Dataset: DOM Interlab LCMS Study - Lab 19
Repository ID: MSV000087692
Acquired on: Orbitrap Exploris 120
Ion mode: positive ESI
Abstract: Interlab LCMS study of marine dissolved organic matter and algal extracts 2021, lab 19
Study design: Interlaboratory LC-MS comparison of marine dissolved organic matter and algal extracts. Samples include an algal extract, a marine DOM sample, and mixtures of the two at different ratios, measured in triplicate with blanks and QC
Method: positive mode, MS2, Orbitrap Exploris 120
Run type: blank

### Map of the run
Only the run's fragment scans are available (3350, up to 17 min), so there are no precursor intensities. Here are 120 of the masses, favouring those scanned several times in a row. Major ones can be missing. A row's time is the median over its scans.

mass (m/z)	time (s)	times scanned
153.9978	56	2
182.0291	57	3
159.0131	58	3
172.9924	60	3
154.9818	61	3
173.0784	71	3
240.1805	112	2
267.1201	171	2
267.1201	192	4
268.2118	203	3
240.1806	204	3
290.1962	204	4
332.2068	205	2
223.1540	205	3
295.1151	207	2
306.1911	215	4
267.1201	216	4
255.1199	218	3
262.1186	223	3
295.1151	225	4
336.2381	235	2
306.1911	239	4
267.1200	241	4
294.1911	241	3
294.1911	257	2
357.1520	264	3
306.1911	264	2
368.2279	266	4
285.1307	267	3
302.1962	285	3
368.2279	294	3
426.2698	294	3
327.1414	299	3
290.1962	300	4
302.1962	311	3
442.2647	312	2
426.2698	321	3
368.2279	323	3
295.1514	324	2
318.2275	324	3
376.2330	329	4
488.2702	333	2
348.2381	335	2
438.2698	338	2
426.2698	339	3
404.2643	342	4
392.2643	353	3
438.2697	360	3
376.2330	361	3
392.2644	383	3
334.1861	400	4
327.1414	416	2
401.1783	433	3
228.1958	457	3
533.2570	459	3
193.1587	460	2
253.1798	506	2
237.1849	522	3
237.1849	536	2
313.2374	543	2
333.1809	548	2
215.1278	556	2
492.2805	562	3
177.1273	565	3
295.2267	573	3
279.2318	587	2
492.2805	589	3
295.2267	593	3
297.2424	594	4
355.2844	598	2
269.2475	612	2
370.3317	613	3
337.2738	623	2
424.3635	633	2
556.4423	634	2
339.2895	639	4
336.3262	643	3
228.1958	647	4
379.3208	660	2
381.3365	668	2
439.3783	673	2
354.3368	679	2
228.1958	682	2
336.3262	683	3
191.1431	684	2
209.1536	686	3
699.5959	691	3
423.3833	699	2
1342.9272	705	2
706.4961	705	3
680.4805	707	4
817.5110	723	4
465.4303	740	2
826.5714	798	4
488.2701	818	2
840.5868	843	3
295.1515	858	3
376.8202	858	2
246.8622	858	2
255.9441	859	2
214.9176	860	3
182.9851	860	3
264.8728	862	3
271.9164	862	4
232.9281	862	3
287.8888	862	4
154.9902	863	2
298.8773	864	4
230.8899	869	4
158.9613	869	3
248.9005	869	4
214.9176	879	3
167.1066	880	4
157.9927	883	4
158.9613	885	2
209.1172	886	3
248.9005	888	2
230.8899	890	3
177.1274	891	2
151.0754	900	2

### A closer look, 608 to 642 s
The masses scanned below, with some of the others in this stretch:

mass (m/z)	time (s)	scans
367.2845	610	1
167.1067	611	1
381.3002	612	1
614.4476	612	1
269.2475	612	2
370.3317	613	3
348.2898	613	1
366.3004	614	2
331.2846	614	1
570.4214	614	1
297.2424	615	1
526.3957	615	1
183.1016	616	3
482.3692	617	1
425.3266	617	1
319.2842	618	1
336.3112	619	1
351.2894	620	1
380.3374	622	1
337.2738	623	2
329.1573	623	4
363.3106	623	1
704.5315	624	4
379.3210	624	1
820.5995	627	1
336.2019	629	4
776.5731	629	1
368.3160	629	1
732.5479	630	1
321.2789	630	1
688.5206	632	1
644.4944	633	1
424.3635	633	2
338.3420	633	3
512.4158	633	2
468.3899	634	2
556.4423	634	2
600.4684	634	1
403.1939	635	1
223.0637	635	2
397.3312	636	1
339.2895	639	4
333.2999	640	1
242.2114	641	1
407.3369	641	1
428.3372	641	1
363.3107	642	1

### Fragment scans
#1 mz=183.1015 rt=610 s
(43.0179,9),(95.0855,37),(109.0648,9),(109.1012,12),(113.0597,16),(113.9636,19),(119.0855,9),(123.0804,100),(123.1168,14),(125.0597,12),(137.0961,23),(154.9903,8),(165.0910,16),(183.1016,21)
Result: C10H15O3+; most likely C10H14O3 as [M+H]+. No structure assigned.
Annotated peaks: 183.1016: C10H15O3+ precursor | 165.0910: C10H13O2+ (loss of H2O) | 125.0597: C7H9O2+ (loss of C3H6O) | 119.0855: C9H11+ (loss of CH2O2 + H2O) | 113.0597: C6H9O2+ (loss of C4H6O) | 109.1012: C8H13+ (loss of C2H2O3) | 109.0648: C7H9O+ (loss of C3H6O2) | 95.0855: C7H11+ (loss of C3H4O3) | 43.0179: C2H3O+ (loss of C8H12O2)

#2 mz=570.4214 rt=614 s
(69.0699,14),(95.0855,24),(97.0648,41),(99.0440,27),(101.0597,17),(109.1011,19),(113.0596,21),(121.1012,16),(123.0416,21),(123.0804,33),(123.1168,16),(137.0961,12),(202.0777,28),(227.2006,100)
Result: Tentative composition C28H60NO10+.
Annotated peaks: 227.2006: C14H27O2+ | 113.0596: C6H9O2+ | 109.1011: C8H13+ | 101.0597: C5H9O2+ | 99.0440: C5H7O2+ | 97.0648: C6H9O+ | 95.0855: C7H11+ | 69.0699: C5H9+
Structure candidates for C28H56O10 [M+NH4]+, most likely first: CCCCCCCCCCCC(=O)OCCOCCOCCOCCOCCOCCOCCOCCO, p=48% | not listed, p=52%

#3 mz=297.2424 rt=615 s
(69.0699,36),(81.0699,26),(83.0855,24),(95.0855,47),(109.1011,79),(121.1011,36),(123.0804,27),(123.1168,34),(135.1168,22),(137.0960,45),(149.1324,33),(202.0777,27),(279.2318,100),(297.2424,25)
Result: Composition C18H33O3+; not identified further.
Annotated peaks: 297.2424: C18H33O3+ precursor | 279.2318: C18H31O2+ (loss of H2O) | 149.1324: C11H17+ (loss of C7H16O3) | 135.1168: C10H15+ (loss of C8H18O3) | 109.1011: C8H13+ (loss of C10H20O3) | 95.0855: C7H11+ | 83.0855: C6H11+ | 81.0699: C6H9+ | 69.0699: C5H9+

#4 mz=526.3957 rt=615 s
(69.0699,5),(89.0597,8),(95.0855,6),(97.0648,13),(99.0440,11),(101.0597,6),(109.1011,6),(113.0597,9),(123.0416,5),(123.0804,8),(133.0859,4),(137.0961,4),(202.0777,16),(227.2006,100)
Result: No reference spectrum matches. Ranked ion formulas (unconfirmed): C26H56NO9+, score 0.19. Low-mass fragments fit 113.0597 C6H9O2+, 109.1011 C8H13+, 101.0597 C5H9O2+, 99.0440 C5H7O2+, 97.0648 C6H9O+, 95.0855 C7H11+, 89.0597 C4H9O2+.

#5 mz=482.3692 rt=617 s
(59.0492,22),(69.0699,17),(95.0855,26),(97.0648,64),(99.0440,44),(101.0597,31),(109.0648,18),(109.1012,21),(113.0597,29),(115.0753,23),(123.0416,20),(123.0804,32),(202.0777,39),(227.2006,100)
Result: Tentative composition C24H52NO8+. This spectrum alone may not be enough to confirm it.
Annotated peaks: 227.2006: C14H27O2+ | 115.0753: C6H11O2+ | 113.0597: C6H9O2+ | 109.1012: C8H13+ | 109.0648: C7H9O+ | 101.0597: C5H9O2+ | 99.0440: C5H7O2+ | 97.0648: C6H9O+ | 95.0855: C7H11+ | 69.0699: C5H9+ | 59.0492: C3H7O+
Structure candidates for C24H48O8 [M+NH4]+, most likely first: CCC(C)(C)C(=O)OCCCOCCCOCCCOCCCOCCCOCCCO, p=5% | C=CCOCC(C)OCC(C)OCC(C)OCC(C)OCC(C)OCC(C)OCC(C)O (in silico), p=5% | not listed, p=90%

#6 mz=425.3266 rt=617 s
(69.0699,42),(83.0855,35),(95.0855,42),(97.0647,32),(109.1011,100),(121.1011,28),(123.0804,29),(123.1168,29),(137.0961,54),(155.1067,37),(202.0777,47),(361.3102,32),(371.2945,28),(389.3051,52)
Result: C25H45O5+; most likely C25H44O5 as [M+H]+. No structure assigned.
Annotated peaks: 389.3051: C25H41O3+ (loss of 2 H2O) | 371.2945: C25H39O2+ (loss of 3 H2O) | 361.3102: C24H41O2+ (loss of CH2O2 + H2O) | 155.1067: C9H15O2+ | 109.1011: C8H13+ | 97.0647: C6H9O+ | 95.0855: C7H11+ | 83.0855: C6H11+ | 69.0699: C5H9+

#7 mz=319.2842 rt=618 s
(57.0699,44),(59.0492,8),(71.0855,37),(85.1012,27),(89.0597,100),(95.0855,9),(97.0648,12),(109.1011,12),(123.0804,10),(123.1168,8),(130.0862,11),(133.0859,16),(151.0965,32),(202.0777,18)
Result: Composition C18H39O4+; not identified further. Likely class: Organooxygen compounds.
Annotated peaks: 151.0965: C6H15O4+ (loss of C12H24) | 109.1011: C8H13+ | 97.0648: C6H9O+ | 95.0855: C7H11+ | 85.1012: C6H13+ | 71.0855: C5H11+ | 59.0492: C3H7O+ | 57.0699: C4H9+

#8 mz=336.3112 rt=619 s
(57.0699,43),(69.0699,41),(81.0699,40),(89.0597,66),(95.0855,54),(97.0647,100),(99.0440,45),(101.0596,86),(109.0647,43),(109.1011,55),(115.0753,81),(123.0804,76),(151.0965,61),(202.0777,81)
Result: Likely Triethylene Glycol Monododecyl Ether, CCCCCCCCCCCCOCCOCCOCCO or a close isomer (C18H38O4, [M+NH4]+).
Annotated peaks: 151.0965: C6H15O4+ (loss of C12H27N) | 115.0753: C6H11O2+ | 109.1011: C8H13+ | 109.0647: C7H9O+ | 101.0596: C5H9O2+ | 99.0440: C5H7O2+ | 97.0647: C6H9O+ | 95.0855: C7H11+ | 81.0699: C6H9+ | 69.0699: C5H9+ | 57.0699: C4H9+
Structure candidates for C18H38O4 [M+NH4]+, most likely first: Triethylene Glycol Monododecyl Ether, CCCCCCCCCCCCOCCOCCOCCO, p=34% | not listed, p=66%

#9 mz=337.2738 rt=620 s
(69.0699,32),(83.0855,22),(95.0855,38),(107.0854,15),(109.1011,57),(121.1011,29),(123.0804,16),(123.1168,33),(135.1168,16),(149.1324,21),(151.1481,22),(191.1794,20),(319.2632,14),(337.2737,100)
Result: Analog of FA 18:3;O; mass difference +42.0470, +C3H6. Likely C21H36O3, observed as [M+H]+. The scaffold is a hypothesis.
Annotated peaks: 337.2737: C21H37O3+ precursor | 319.2632: C21H35O2+ (loss of H2O) | 191.1794: C14H23+ (loss of C7H14O3) | 151.1481: C11H19+ (loss of C10H18O3) | 149.1324: C11H17+ (loss of C10H20O3) | 135.1168: C10H15+ | 109.1011: C8H13+ | 107.0854: C8H11+ | 95.0855: C7H11+ | 83.0855: C6H11+ | 69.0699: C5H9+

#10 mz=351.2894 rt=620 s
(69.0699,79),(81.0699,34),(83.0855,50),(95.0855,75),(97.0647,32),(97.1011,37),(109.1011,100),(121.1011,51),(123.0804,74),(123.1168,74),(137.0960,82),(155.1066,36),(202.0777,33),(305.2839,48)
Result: Composition C22H39O3+; not identified further.
Annotated peaks: 305.2839: C21H37O+ (loss of CH2O2) | 155.1066: C9H15O2+ (loss of C13H24O) | 109.1011: C8H13+ | 97.1011: C7H13+ | 97.0647: C6H9O+ | 95.0855: C7H11+ | 83.0855: C6H11+ | 81.0699: C6H9+ | 69.0699: C5H9+

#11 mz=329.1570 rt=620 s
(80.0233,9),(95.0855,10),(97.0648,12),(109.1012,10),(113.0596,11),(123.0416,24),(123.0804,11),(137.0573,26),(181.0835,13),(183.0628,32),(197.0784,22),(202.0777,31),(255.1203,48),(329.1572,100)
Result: C14H26NaO7+; most likely C14H26O7 as [M+Na]+. No structure assigned.
Annotated peaks: 329.1572: C14H26NaO7+ precursor | 255.1203: C11H20NaO5+ (loss of C3H6O2) | 197.0784: C8H14NaO4+ (loss of C6H12O3) | 183.0628: C7H12NaO4+ (loss of C7H14O3) | 181.0835: C8H14NaO3+ (loss of C6H12O4) | 137.0573: C6H10NaO2+ (loss of C8H16O5) | 123.0416: C5H8NaO2+ | 113.0596: C6H9O2+ | 109.1012: C8H13+ | 97.0648: C6H9O+ | 95.0855: C7H11+

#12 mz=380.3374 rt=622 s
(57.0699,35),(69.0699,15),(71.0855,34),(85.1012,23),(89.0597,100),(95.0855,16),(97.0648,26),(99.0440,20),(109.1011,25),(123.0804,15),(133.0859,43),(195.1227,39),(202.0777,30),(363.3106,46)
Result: [M+NH4]+ of C20H42O5; a weak lead is 3,6,9,12-Tetraoxatetracosan-1-ol, CCCCCCCCCCCCOCCOCCOCCOCCO or something close to it.
Annotated peaks: 363.3106: C20H43O5+ (loss of NH3) | 195.1227: C8H19O5+ (loss of C12H27N) | 109.1011: C8H13+ | 99.0440: C5H7O2+ | 97.0648: C6H9O+ | 95.0855: C7H11+ | 85.1012: C6H13+ | 71.0855: C5H11+ | 69.0699: C5H9+ | 57.0699: C4H9+

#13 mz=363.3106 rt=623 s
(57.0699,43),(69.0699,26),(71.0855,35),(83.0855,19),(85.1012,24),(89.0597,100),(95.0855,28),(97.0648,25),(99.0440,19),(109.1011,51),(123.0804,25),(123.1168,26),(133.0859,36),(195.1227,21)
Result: Elutes with scan 12, and together they fit one molecule, C20H42O5, as [M+NH4]+ there and [M+H]+ here. [M+H]+ of C20H42O5; a weak lead is 3,6,9,12-Tetraoxatetracosan-1-ol, CCCCCCCCCCCCOCCOCCOCCOCCO or something close to it. Likely class: Organooxygen compounds.
Annotated peaks: 195.1227: C8H19O5+ (loss of C12H24) | 109.1011: C8H13+ | 99.0440: C5H7O2+ | 97.0648: C6H9O+ | 95.0855: C7H11+ | 85.1012: C6H13+ | 83.0855: C6H11+ | 71.0855: C5H11+ | 69.0699: C5H9+ | 57.0699: C4H9+

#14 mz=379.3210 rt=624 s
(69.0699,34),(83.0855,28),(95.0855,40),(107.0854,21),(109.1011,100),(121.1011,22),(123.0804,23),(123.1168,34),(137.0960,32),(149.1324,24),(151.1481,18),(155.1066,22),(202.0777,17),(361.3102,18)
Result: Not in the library, but it fragments like tCFA15 (CC1=C(CCCCCCCCCCCCCCCO)C(C)(C)CCC1=O) offset by +13.9793 = +O -H2. So [M+H]+ of C24H42O3. The formula is firmer than the structure.
Annotated peaks: 361.3102: C24H41O2+ (loss of H2O) | 149.1324: C11H17+ | 109.1011: C8H13+ | 107.0854: C8H11+ | 95.0855: C7H11+ | 83.0855: C6H11+ | 69.0699: C5H9+

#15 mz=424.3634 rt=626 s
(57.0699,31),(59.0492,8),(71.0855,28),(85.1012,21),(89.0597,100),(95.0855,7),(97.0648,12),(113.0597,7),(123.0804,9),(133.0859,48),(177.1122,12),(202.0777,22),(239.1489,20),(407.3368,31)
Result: [M+NH4]+ of C22H46O6; a weak lead is Laureth-5, CCCCCCCCCCCCOCCOCCOCCOCCOCCO or something close to it. Likely class: Organooxygen compounds.
Annotated peaks: 407.3368: C22H47O6+ (loss of NH3) | 239.1489: C10H23O6+ (loss of C12H27N) | 113.0597: C6H9O2+ | 97.0648: C6H9O+ | 95.0855: C7H11+ | 85.1012: C6H13+ | 71.0855: C5H11+ | 59.0492: C3H7O+ | 57.0699: C4H9+

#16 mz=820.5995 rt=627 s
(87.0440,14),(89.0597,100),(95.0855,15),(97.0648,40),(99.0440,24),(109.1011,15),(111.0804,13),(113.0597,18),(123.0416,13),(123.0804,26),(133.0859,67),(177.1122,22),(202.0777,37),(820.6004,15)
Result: Tentative composition C40H86NO15+. This spectrum alone may not be enough to confirm it.
Annotated peaks: 820.6004: C40H86NO15+ precursor | 177.1122: C8H17O4+ | 133.0859: C6H13O3+ | 113.0597: C6H9O2+ | 111.0804: C7H11O+ | 109.1011: C8H13+ | 99.0440: C5H7O2+ | 97.0648: C6H9O+ | 95.0855: C7H11+ | 89.0597: C4H9O2+ | 87.0440: C4H7O2+

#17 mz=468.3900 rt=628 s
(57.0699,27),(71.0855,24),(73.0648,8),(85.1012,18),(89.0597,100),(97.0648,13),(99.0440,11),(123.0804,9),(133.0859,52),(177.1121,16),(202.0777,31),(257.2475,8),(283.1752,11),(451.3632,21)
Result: [M+NH4]+ of C24H50O7; a weak lead is Hexaethylene glycol monododecyl ether, CCCCCCCCCCCCOCCOCCOCCOCCOCCOCCO or something close to it. Likely class: Organooxygen compounds.
Annotated peaks: 451.3632: C24H51O7+ (loss of NH3) | 283.1752: C12H27O7+ (loss of C12H27N) | 257.2475: C16H33O2+ | 99.0440: C5H7O2+ | 97.0648: C6H9O+ | 85.1012: C6H13+ | 73.0648: C4H9O+ | 71.0855: C5H11+ | 57.0699: C4H9+

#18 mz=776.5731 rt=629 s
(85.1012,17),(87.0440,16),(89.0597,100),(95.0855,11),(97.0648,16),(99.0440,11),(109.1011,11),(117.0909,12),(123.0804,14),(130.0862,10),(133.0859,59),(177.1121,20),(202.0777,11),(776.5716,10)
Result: C38H82NO14+; most likely C38H78O14 as [M+NH4]+. No structure assigned.
Annotated peaks: 776.5716: C38H82NO14+ precursor | 177.1121: C8H17O4+ | 133.0859: C6H13O3+ | 117.0909: C6H13O2+ | 109.1011: C8H13+ | 99.0440: C5H7O2+ | 97.0648: C6H9O+ | 95.0855: C7H11+ | 89.0597: C4H9O2+ | 87.0440: C4H7O2+ | 85.1012: C6H13+

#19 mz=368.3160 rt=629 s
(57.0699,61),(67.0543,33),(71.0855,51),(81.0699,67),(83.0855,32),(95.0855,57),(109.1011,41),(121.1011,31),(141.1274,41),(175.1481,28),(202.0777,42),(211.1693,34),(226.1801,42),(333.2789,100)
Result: C22H42NO3+; most likely C22H41NO3 as [M+H]+. No structure assigned.
Annotated peaks: 333.2789: C22H37O2+ (loss of H2O + NH3) | 226.1801: C13H24NO2+ (loss of C9H18O) | 211.1693: C13H23O2+ (loss of C9H19NO) | 175.1481: C13H19+ | 141.1274: C9H17O+ | 109.1011: C8H13+ | 95.0855: C7H11+ | 83.0855: C6H11+ | 81.0699: C6H9+ | 71.0855: C5H11+ | 67.0543: C5H7+ | 57.0699: C4H9+

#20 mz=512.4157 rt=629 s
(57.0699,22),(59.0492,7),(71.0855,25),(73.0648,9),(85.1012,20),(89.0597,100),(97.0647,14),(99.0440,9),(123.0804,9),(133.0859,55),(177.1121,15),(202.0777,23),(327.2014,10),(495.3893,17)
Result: Composition C26H58NO8+; not identified further. Likely class: Organooxygen compounds.
Annotated peaks: 495.3893: C26H55O8+ (loss of NH3) | 327.2014: C14H31O8+ (loss of C12H27N) | 177.1121: C8H17O4+ | 133.0859: C6H13O3+ | 99.0440: C5H7O2+ | 97.0647: C6H9O+ | 89.0597: C4H9O2+ | 85.1012: C6H13+ | 73.0648: C4H9O+ | 71.0855: C5H11+ | 59.0492: C3H7O+ | 57.0699: C4H9+

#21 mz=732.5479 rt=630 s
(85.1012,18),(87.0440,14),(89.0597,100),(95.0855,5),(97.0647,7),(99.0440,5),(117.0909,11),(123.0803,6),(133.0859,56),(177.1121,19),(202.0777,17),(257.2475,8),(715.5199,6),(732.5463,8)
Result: [M+NH4]+ of C36H74O13; a weak lead is CCCCCCCCCCCCOCCOCCOCCOCCOCCOCCOCCOCCOCCOCCOCCOCCO or something close to it. Likely class: Organooxygen compounds.
Annotated peaks: 732.5463: C36H78NO13+ precursor | 715.5199: C36H75O13+ (loss of NH3) | 257.2475: C16H33O2+ | 177.1121: C8H17O4+ | 133.0859: C6H13O3+ | 117.0909: C6H13O2+ | 99.0440: C5H7O2+ | 97.0647: C6H9O+ | 95.0855: C7H11+ | 89.0597: C4H9O2+ | 87.0440: C4H7O2+ | 85.1012: C6H13+

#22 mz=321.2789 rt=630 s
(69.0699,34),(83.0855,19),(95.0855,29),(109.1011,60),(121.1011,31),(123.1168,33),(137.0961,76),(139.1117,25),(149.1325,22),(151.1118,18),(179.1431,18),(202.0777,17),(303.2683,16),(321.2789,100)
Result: Composition C21H37O2+; not identified further.
Annotated peaks: 321.2789: C21H37O2+ precursor | 303.2683: C21H35O+ (loss of H2O) | 179.1431: C12H19O+ (loss of C9H18O) | 151.1118: C10H15O+ (loss of C11H22O) | 149.1325: C11H17+ (loss of C10H20O2) | 139.1117: C9H15O+ (loss of C12H22O) | 109.1011: C8H13+ | 95.0855: C7H11+ | 83.0855: C6H11+ | 69.0699: C5H9+

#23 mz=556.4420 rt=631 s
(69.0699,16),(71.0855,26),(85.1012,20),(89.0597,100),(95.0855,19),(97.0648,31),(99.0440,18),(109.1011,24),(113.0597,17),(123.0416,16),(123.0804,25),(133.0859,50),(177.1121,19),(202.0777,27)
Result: C28H62NO9+; most likely C28H58O9 as [M+NH4]+. No structure assigned. Likely class: Organooxygen compounds.
Annotated peaks: 177.1121: C8H17O4+ | 133.0859: C6H13O3+ | 113.0597: C6H9O2+ | 109.1011: C8H13+ | 99.0440: C5H7O2+ | 97.0648: C6H9O+ | 95.0855: C7H11+ | 89.0597: C4H9O2+ | 85.1012: C6H13+ | 71.0855: C5H11+ | 69.0699: C5H9+
Structure candidates for C28H58O9 [M+NH4]+, most likely first: Octaethylene glycol monododecyl ether, CCCCCCCCCCCCOCCOCCOCCOCCOCCOCCOCCOCCO, p=49% | CCCCCCOCCOCCOCCOCCOCCOCCOCCOCCOCCCCCC, p=4% | not listed, p=47%

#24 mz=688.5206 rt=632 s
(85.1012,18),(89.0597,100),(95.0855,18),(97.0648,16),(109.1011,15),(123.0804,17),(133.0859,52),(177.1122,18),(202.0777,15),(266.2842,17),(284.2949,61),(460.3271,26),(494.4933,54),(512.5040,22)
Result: Tentative composition C34H74NO12+. Likely class: Organooxygen compounds.
Annotated peaks: 512.5040: C32H66NO3+ | 494.4933: C32H64NO2+ | 284.2949: C18H38NO+ | 266.2842: C18H36N+ | 177.1122: C8H17O4+ | 133.0859: C6H13O3+ | 109.1011: C8H13+ | 97.0648: C6H9O+ | 95.0855: C7H11+ | 89.0597: C4H9O2+ | 85.1012: C6H13+

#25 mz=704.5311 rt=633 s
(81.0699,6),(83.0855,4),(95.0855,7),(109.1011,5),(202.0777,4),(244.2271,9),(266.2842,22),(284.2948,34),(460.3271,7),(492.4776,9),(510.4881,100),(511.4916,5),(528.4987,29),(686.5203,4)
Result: [M+H]+ of C38H73NO10; a weak lead is Alpha-Galactouronosylceramide II, CCCCCCCCCCCCCCCC(O)C(COC1OC(C(=O)O)C(O)C(O)C1O)NC(=O)C(O)CCCCCCCCCCCC or something close to it.
Annotated peaks: 686.5203: C38H72NO9+ (loss of H2O) | 528.4987: C32H66NO4+ (loss of C6H8O6) | 510.4881: C32H64NO3+ (loss of C6H10O7) | 492.4776: C32H62NO2+ | 460.3271: C24H46NO7+ | 284.2948: C18H38NO+ | 266.2842: C18H36N+ | 244.2271: C14H30NO2+ | 109.1011: C8H13+ | 95.0855: C7H11+ | 83.0855: C6H11+ | 81.0699: C6H9+
Structure candidates for C38H73NO10 [M+H]+, most likely first: Alpha-Galactouronosylceramide II, CCCCCCCCCCCCCCCC(O)C(COC1OC(C(=O)O)C(O)C(O)C1O)NC(=O)C(O)CCCCCCCCCCCC, p=40% | not listed, p=60%

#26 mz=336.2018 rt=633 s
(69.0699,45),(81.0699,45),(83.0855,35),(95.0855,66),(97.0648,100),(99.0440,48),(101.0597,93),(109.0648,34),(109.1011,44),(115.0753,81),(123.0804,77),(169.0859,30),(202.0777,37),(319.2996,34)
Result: C15H30NO7+; most likely C15H26O7 as [M+NH4]+. No structure assigned.
Annotated peaks: 169.0859: C9H13O3+ | 115.0753: C6H11O2+ | 109.1011: C8H13+ | 109.0648: C7H9O+ | 101.0597: C5H9O2+ | 99.0440: C5H7O2+ | 97.0648: C6H9O+ | 95.0855: C7H11+ | 83.0855: C6H11+ | 81.0699: C6H9+ | 69.0699: C5H9+

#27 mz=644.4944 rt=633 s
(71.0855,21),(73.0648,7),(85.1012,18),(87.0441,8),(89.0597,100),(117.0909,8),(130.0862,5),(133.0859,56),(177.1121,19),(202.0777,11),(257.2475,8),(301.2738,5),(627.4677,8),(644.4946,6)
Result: [M+NH4]+ of C32H66O11; a weak lead is CCCCCCCCCCCCOCCOCCOCCOCCOCCOCCOCCOCCOCCOCCO or something close to it. Likely class: Organooxygen compounds.
Annotated peaks: 644.4946: C32H70NO11+ precursor | 627.4677: C32H67O11+ (loss of NH3) | 301.2738: C18H37O3+ | 257.2475: C16H33O2+ | 177.1121: C8H17O4+ | 133.0859: C6H13O3+ | 117.0909: C6H13O2+ | 89.0597: C4H9O2+ | 87.0441: C4H7O2+ | 85.1012: C6H13+ | 73.0648: C4H9O+ | 71.0855: C5H11+

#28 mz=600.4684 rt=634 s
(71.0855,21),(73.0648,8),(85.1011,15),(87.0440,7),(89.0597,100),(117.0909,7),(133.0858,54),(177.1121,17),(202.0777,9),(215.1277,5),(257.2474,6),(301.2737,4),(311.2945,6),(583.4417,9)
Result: Formula C30H62O10, ion [M+NH4]+. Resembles Polidocanol (CCCCCCCCCCCCOCCOCCOCCOCCOCCOCCOCCOCCOCCO) but not peak for peak; possibly an isomer. Chain, branch and double-bond positions are not determined.
Annotated peaks: 583.4417: C30H63O10+ (loss of NH3) | 301.2737: C18H37O3+ | 257.2474: C16H33O2+ | 177.1121: C8H17O4+ | 133.0858: C6H13O3+ | 117.0909: C6H13O2+ | 89.0597: C4H9O2+ | 87.0440: C4H7O2+ | 85.1011: C6H13+ | 73.0648: C4H9O+ | 71.0855: C5H11+

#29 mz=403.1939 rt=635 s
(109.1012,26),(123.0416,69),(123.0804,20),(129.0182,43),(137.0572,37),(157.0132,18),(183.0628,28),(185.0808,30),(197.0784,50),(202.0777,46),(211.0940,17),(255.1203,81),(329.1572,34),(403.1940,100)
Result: Tentative composition C17H32NaO9+.
Annotated peaks: 403.1940: C17H32NaO9+ precursor | 329.1572: C14H26NaO7+ (loss of C3H6O2) | 255.1203: C11H20NaO5+ (loss of C6H12O4) | 211.0940: C9H16NaO4+ (loss of C8H16O5) | 197.0784: C8H14NaO4+ | 185.0808: C9H13O4+ | 183.0628: C7H12NaO4+ | 157.0132: C6H5O5+ | 137.0572: C6H10NaO2+ | 129.0182: C5H5O4+ | 123.0416: C5H8NaO2+ | 109.1012: C8H13+

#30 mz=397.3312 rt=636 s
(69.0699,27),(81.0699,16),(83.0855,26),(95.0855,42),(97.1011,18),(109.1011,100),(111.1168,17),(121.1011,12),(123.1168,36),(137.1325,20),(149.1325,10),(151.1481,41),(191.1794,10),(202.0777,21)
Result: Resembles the [M+H]+ spectrum of FA 22:1 (m/z 339.3258); the precursor differs by +C2H2O2. Ion C24H45O4+, neutral C24H44O4. The scaffold is a hypothesis.
Annotated peaks: 191.1794: C14H23+ | 151.1481: C11H19+ | 149.1325: C11H17+ | 137.1325: C10H17+ | 111.1168: C8H15+ | 109.1011: C8H13+ | 97.1011: C7H13+ | 95.0855: C7H11+ | 83.0855: C6H11+ | 81.0699: C6H9+ | 69.0699: C5H9+

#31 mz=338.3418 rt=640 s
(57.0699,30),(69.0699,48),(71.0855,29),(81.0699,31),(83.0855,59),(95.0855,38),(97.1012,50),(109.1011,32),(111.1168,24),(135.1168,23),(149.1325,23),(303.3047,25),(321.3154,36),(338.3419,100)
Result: C22H44NO+; most likely C22H43NO as [M+H]+. No structure assigned.
Annotated peaks: 338.3419: C22H44NO+ precursor | 321.3154: C22H41O+ (loss of NH3) | 303.3047: C22H39+ (loss of H2O + NH3) | 149.1325: C11H17+ | 135.1168: C10H15+ | 111.1168: C8H15+ | 109.1011: C8H13+ | 97.1012: C7H13+ | 95.0855: C7H11+ | 83.0855: C6H11+ | 81.0699: C6H9+ | 71.0855: C5H11+ | 69.0699: C5H9+ | 57.0699: C4H9+

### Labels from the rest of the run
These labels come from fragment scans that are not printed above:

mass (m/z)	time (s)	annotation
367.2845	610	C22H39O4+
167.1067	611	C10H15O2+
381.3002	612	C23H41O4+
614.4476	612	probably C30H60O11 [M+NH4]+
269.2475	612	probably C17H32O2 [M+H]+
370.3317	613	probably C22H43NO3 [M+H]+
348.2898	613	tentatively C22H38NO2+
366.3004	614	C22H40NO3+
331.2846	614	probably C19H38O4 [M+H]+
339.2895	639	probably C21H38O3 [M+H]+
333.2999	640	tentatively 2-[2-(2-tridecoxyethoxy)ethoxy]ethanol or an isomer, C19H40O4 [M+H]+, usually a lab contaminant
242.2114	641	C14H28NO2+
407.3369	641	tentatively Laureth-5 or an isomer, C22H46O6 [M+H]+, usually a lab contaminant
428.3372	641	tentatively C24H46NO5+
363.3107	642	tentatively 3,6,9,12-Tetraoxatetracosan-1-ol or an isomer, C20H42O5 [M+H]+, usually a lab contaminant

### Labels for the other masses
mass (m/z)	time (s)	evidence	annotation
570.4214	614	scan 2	tentatively C28H60NO10+
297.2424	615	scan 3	C18H33O3+
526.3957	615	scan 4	unknown
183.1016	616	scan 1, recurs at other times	probably C10H14O3 [M+H]+ (perhaps background, or a peak's tail)
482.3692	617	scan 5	tentatively C24H52NO8+
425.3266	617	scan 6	probably C25H44O5 [M+H]+
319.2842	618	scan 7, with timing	probably [M+H]+ of the molecule that gives 336.3112 (likely Triethylene Glycol Monododecyl Ether or an isomer), usually a lab contaminant
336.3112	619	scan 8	likely Triethylene Glycol Monododecyl Ether or an isomer, C18H38O4 [M+NH4]+, usually a lab contaminant
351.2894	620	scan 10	C22H39O3+
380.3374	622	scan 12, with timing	probably [M+NH4]+ of the molecule that gives 363.3106 (tentatively 3,6,9,12-Tetraoxatetracosan-1-ol or an isomer), usually a lab contaminant
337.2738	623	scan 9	probably C21H36O3 [M+H]+
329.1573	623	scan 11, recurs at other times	probably C14H26O7 [M+Na]+ (perhaps background, or a peak's tail)
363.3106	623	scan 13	tentatively 3,6,9,12-Tetraoxatetracosan-1-ol or an isomer, C20H42O5 [M+H]+, usually a lab contaminant
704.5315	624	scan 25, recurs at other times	tentatively Alpha-Galactouronosylceramide II or an isomer, C38H73NO10 [M+H]+ (perhaps background, or a peak's tail)
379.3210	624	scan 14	probably C24H42O3 [M+H]+
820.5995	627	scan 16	tentatively C40H86NO15+, in a PEG-type series, so probably a contaminant
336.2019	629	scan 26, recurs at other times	probably C15H26O7 [M+NH4]+ (perhaps background, or a peak's tail)
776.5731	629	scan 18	probably C38H78O14 [M+NH4]+, in a PEG-type series, so probably a contaminant
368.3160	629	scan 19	probably C22H41NO3 [M+H]+
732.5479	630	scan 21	tentatively CCCCCCCCCCCCOCCOCCOCCOCCOCCOCCOCCOCCOCCOCCOCCOCCO or an isomer, C36H74O13 [M+NH4]+, usually a lab contaminant
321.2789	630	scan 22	C21H37O2+
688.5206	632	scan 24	tentatively C34H74NO12+, in a PEG-type series, so probably a contaminant
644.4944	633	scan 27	tentatively CCCCCCCCCCCCOCCOCCOCCOCCOCCOCCOCCOCCOCCOCCO or an isomer, C32H66O11 [M+NH4]+, usually a lab contaminant
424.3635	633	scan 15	tentatively Laureth-5 or an isomer, C22H46O6 [M+NH4]+, usually a lab contaminant
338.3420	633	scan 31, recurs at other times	probably C22H43NO [M+H]+ (perhaps background, or a peak's tail)
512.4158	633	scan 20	C26H58NO8+, in a PEG-type series, so probably a contaminant
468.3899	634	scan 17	tentatively Hexaethylene glycol monododecyl ether or an isomer, C24H50O7 [M+NH4]+, usually a lab contaminant
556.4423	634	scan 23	probably C28H58O9 [M+NH4]+, in a PEG-type series, so probably a contaminant
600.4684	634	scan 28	tentatively Polidocanol or an isomer, C30H62O10 [M+NH4]+, usually a lab contaminant
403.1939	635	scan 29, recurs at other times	tentatively C17H32NaO9+ (perhaps background, or a peak's tail)
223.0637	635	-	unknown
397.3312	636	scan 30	probably C24H44O4 [M+H]+

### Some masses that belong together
- At 619 s, 2 masses probably come from one molecule, likely Triethylene Glycol Monododecyl Ether or an isomer (C18H38O4), usually a lab contaminant: 336.3112 [M+NH4]+ and 319.2842 [M+H]+.
- At 623 s, 2 masses probably come from one molecule, tentatively 3,6,9,12-Tetraoxatetracosan-1-ol or an isomer (C20H42O5), usually a lab contaminant: 363.3106 [M+H]+ and 380.3374 [M+NH4]+.